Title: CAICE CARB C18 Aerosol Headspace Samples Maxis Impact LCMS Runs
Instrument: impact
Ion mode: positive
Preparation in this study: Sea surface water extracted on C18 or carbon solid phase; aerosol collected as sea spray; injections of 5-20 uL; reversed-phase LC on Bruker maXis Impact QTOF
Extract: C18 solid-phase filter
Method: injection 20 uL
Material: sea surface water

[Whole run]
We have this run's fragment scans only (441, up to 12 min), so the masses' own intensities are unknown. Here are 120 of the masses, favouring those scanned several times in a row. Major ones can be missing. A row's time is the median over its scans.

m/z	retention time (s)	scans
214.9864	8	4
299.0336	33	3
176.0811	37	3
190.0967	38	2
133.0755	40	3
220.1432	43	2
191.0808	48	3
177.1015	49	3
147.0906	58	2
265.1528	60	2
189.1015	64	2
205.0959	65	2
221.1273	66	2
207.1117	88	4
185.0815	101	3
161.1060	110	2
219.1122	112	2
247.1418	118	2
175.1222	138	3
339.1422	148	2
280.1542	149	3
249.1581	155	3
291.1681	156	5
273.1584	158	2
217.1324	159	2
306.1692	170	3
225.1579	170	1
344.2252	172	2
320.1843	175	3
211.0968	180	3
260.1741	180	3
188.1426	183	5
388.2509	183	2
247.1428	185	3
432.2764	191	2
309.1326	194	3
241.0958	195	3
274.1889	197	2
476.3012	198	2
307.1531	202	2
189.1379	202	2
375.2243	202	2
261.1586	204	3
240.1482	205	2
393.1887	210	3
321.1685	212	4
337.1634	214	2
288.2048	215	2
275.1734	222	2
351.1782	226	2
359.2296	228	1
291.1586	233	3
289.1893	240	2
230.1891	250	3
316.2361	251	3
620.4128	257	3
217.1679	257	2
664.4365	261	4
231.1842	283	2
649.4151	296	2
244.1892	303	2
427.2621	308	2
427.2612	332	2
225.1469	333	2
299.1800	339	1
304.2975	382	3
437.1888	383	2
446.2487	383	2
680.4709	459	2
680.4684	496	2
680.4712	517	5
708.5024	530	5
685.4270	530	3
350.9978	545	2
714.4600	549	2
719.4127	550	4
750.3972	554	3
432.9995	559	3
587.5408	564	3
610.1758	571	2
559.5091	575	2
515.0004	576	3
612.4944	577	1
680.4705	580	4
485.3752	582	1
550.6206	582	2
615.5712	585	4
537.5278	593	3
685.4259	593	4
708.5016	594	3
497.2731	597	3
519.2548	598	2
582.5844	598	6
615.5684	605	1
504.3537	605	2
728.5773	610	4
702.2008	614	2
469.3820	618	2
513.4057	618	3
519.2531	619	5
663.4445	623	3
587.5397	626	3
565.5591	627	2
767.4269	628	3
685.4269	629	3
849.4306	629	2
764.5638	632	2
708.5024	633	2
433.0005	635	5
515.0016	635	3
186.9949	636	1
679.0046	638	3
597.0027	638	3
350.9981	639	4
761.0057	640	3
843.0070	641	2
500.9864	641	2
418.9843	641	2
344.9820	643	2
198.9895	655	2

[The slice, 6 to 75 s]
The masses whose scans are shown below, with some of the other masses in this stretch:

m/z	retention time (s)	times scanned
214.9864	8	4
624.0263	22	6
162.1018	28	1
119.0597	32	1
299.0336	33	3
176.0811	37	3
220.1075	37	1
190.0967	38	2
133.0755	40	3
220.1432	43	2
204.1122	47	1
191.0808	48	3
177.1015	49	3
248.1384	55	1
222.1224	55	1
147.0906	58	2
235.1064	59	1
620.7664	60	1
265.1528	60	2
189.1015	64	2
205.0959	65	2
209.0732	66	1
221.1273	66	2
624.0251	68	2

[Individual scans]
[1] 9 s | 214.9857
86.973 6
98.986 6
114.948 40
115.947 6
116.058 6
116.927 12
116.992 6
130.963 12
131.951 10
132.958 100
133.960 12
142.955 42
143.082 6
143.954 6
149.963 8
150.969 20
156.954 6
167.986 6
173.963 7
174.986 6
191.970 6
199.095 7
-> Likely inorganic or metal-containing ion.

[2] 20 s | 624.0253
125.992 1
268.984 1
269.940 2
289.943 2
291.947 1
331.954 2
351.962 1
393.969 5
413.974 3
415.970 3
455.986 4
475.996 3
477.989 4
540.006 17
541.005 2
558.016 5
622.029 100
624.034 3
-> Likely inorganic or metal-containing ion. A better scan would help confirm this.

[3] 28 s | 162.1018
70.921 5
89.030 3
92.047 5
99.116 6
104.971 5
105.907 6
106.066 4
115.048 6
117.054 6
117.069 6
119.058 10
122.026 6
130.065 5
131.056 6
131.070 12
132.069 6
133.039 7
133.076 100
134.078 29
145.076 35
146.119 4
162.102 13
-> Likely formula C9H11N3 ([M+H]+, ion C9H12N3+). A better scan would help confirm this.
Peak assignments:
162.102: precursor
145.076: C9H9N2+ loss of NH3
133.076: C8H9N2+ loss of CH3N
106.066: C7H8N+ loss of C2H4N2

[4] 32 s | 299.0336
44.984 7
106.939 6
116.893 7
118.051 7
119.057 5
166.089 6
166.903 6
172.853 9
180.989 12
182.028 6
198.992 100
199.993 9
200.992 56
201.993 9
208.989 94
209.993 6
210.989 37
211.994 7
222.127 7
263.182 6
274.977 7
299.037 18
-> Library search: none. No confident formula.

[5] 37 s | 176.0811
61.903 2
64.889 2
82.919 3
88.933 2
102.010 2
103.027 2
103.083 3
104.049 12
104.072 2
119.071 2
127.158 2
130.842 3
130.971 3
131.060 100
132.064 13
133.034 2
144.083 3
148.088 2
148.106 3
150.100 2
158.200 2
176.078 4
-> Ion formula probably C9H10N3O+. The call may need more than this one scan.
Peak assignments:
131.060: C8H7N2+ loss of CH3NO
104.049: C7H6N+ loss of C2H4N2O
Possible structures for C9H9N3O [M+H]+ (probability):
N-(1H-benzimidazol-2-ylmethyl)formamide, O=CNCc1nc2ccccc2[nH]1 (24%)
other (76%)

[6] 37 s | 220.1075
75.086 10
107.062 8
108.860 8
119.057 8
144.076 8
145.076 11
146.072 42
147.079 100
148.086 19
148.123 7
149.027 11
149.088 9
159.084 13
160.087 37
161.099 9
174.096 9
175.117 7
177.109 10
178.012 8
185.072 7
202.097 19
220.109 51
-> Likely formula C11H13N3O2 ([M+H]+, ion C11H14N3O2+).
Peak assignments:
220.109: precursor
202.097: C11H12N3O+ loss of H2O
185.072: C11H9N2O+ loss of H2O + NH3
160.087: C9H10N3+ loss of C2H4O2
148.086: C8H10N3+ loss of C3H4O2
146.072: C8H8N3+ loss of C3H6O2
145.076: C9H9N2+ loss of C2H5NO2
144.076: C5H10N3O2+ loss of C6H4
107.062: C6H7N2+

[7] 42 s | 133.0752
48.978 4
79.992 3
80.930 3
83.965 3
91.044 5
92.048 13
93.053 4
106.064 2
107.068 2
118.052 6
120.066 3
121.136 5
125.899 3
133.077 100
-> Ion formula probably C8H9N2+.

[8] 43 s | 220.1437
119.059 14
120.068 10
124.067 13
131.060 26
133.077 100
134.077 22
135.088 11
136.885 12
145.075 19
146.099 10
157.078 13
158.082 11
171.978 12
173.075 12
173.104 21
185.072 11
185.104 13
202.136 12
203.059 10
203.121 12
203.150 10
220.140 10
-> Likely formula C12H17N3O ([M+H]+, ion C12H18N3O+).
Peak assignments:
202.136: C12H16N3+ loss of H2O
145.075: C9H9N2+ loss of C3H9NO
133.077: C8H9N2+ loss of C4H9NO
131.060: C8H7N2+ loss of C4H11NO
119.059: C7H7N2+
Possible structures for C12H17N3O [M+H]+ (probability):
Cimaterol, CC(C)NCC(O)c1ccc(N)c(C#N)c1 (16%)
other (84%)

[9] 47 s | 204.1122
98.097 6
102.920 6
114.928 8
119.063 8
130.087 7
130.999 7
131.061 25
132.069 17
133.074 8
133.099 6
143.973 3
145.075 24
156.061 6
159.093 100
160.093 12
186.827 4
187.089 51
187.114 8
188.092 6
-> Likely formula C11H13N3O ([M+H]+, ion C11H14N3O+).
Peak assignments:
187.089: C11H11N2O+ loss of NH3
159.093: C10H11N2+ loss of CH3NO
145.075: C9H9N2+ loss of C2H5NO
131.061: C8H7N2+ loss of C3H7NO
Possible structures for C11H13N3O [M+H]+ (probability):
4-(1H-benzimidazol-2-yl)butanamide, NC(=O)CCCc1nc2ccccc2[nH]1 (45%)
other (55%)

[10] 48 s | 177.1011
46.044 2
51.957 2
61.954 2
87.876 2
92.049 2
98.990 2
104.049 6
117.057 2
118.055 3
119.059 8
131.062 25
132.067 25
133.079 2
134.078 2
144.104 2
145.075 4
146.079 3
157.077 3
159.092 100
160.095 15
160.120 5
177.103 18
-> Likely formula C10H12N2O ([M+H]+, ion C10H13N2O+). A better scan would help confirm this.
Peak assignments:
177.103: precursor
159.092: C10H11N2+ loss of H2O
145.075: C9H9N2+ loss of CH4O
131.062: C8H7N2+ loss of C2H6O
119.059: C7H7N2+ loss of C3H6O
104.049: C7H6N+ loss of C3H7NO
Possible structures for C10H12N2O [M+H]+ (probability):
3-(1H-benzimidazol-2-yl)propan-1-ol, OCCCc1nc2ccccc2[nH]1 (37%)
other (63%)

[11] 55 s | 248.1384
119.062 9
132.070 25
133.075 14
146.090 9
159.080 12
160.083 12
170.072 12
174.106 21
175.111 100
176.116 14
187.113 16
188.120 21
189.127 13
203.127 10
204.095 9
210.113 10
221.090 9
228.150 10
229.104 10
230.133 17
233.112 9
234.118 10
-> Ion formula probably C13H18N3O2+.
Peak assignments:
175.111: C12H15O+ loss of CH3N3O
170.072: C10H8N3+
159.080: C11H11O+ loss of C2H7N3O
133.075: C8H9N2+
119.062: C7H7N2+

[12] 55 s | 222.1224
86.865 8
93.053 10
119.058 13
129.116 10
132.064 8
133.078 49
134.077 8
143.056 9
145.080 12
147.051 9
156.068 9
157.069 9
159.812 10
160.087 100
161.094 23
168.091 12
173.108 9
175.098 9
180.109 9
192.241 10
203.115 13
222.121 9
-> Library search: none. Ranked ion formulas (unconfirmed): C11H16N3O2+, score 0.12. Losses from the precursor: 3 H2O to 168.091.

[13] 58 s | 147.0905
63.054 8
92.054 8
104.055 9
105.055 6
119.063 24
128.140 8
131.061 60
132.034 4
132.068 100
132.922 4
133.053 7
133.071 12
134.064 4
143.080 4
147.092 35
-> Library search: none. Ranked ion formulas (unconfirmed): C9H11N2+, score 0.60. The first would be C9H10N2 as [M+H]+.

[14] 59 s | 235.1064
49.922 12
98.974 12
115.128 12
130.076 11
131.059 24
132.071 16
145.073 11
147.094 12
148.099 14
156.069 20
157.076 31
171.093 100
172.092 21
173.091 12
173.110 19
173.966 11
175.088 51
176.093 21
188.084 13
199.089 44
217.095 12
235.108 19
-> Ion formula probably C12H15N2O3+.
Peak assignments:
217.095: C12H13N2O2+ loss of H2O
199.089: C12H11N2O+ loss of 2 H2O
175.088: C10H11N2O+ loss of C2H4O2
171.093: C11H11N2+ loss of CH2O2 + H2O
157.076: C10H9N2+ loss of C2H6O3
131.059: C8H7N2+

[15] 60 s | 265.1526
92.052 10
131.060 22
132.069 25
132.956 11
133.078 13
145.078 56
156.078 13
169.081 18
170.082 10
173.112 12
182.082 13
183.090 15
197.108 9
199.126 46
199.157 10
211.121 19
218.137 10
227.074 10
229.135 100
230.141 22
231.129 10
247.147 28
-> Ion formula probably C14H21N2O3+.
Peak assignments:
247.147: C14H19N2O2+ loss of H2O
229.135: C14H17N2O+ loss of 2 H2O
211.121: C14H15N2+ loss of 3 H2O
197.108: C13H13N2+
182.082: C9H12NO3+ loss of C5H9N
170.082: C8H12NO3+ loss of C6H9N
133.078: C8H9N2+
131.060: C8H7N2+

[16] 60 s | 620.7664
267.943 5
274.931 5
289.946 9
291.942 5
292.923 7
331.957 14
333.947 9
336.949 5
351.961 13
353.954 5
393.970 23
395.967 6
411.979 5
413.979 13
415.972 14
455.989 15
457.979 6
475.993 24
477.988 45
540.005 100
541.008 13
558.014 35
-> Likely inorganic or metal-containing ion.

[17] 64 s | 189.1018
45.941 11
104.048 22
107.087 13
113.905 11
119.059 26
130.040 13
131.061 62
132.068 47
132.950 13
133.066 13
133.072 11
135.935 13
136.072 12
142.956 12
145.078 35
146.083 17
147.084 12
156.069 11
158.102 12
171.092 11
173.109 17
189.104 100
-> Likely formula C11H12N2O ([M+H]+, ion C11H13N2O+).

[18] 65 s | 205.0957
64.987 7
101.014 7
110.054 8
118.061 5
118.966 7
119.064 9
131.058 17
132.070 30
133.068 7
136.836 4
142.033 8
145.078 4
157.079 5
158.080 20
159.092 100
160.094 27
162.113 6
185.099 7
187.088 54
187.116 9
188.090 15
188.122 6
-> Likely formula C11H12N2O2 ([M+H]+, ion C11H13N2O2+). A better scan would help confirm this.
Peak assignments:
187.088: C11H11N2O+ loss of H2O
159.092: C10H11N2+ loss of CH2O2
Possible structures for C11H12N2O2 [M+H]+ (probability):
4-(1H-benzimidazol-2-yl)butanoic acid, O=C(O)CCCc1nc2ccccc2[nH]1 (18%)
4-(1H-pyrrolo[3,2-c]pyridin-4-yl)butanoic acid, O=C(O)CCCc1nccc2[nH]ccc12 (3%)
other (79%)

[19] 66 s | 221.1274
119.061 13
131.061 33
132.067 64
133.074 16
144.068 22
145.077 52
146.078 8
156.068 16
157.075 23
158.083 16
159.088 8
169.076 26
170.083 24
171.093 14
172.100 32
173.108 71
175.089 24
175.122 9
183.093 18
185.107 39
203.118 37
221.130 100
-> Ion formula probably C12H17N2O2+.
Peak assignments:
221.130: precursor
203.118: C12H15N2O+ loss of H2O
185.107: C12H13N2+ loss of 2 H2O
175.122: C11H15N2+ loss of CH2O2
173.108: C11H13N2+ loss of CH4O2
171.093: C11H11N2+
169.076: C11H9N2+
157.075: C10H9N2+
145.077: C9H9N2+ loss of C3H8O2
133.074: C8H9N2+ loss of C4H8O2
131.061: C8H7N2+ loss of C4H10O2
119.061: C7H7N2+

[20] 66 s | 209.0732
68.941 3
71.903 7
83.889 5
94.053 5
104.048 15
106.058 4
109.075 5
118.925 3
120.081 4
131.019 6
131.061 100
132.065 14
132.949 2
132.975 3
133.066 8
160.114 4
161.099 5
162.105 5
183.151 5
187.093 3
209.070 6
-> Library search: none. Ranked ion formulas (unconfirmed): C10H13N2OS+, score 0.26; C11H14O2P+, score 0.09.

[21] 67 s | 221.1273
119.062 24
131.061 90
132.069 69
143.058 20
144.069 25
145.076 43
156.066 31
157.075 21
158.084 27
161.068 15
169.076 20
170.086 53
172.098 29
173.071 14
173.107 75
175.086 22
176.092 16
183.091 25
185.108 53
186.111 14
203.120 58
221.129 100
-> Ion formula probably C12H17N2O2+.
Peak assignments:
221.129: precursor
203.120: C12H15N2O+ loss of H2O
185.108: C12H13N2+ loss of 2 H2O
175.086: C10H11N2O+ loss of C2H6O
173.107: C11H13N2+ loss of CH4O2
173.071: C10H9N2O+
169.076: C11H9N2+
157.075: C10H9N2+
145.076: C9H9N2+ loss of C3H8O2
131.061: C8H7N2+ loss of C4H10O2

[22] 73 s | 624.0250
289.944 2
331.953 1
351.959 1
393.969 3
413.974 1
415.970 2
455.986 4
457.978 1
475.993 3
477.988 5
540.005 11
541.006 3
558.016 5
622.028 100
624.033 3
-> Likely inorganic or metal-containing ion. A better scan would help confirm this.

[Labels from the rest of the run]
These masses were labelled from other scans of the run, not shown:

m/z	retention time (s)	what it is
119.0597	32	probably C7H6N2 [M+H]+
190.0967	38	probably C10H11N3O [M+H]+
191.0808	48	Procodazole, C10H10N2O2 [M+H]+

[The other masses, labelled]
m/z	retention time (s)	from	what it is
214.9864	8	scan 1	probably an inorganic or metal-containing ion
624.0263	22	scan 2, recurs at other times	probably an inorganic or metal-containing ion (perhaps background, or a peak's tail)
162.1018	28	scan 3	probably C9H11N3 [M+H]+
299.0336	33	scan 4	unknown
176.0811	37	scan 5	tentatively C9H10N3O+
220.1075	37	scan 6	probably C11H13N3O2 [M+H]+
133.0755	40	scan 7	tentatively C8H9N2+
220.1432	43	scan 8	probably C12H17N3O [M+H]+
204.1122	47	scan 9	probably C11H13N3O [M+H]+
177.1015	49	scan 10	probably C10H12N2O [M+H]+
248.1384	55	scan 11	tentatively C13H18N3O2+
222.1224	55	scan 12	unknown
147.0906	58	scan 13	unknown
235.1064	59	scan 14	tentatively C12H15N2O3+
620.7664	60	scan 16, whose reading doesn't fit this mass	unknown
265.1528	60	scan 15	tentatively C14H21N2O3+
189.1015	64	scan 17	probably C11H12N2O [M+H]+
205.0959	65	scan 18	probably C11H12N2O2 [M+H]+
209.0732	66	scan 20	unknown
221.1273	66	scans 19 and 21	tentatively C12H17N2O2+
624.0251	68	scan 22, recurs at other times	probably an inorganic or metal-containing ion (perhaps background, or a peak's tail)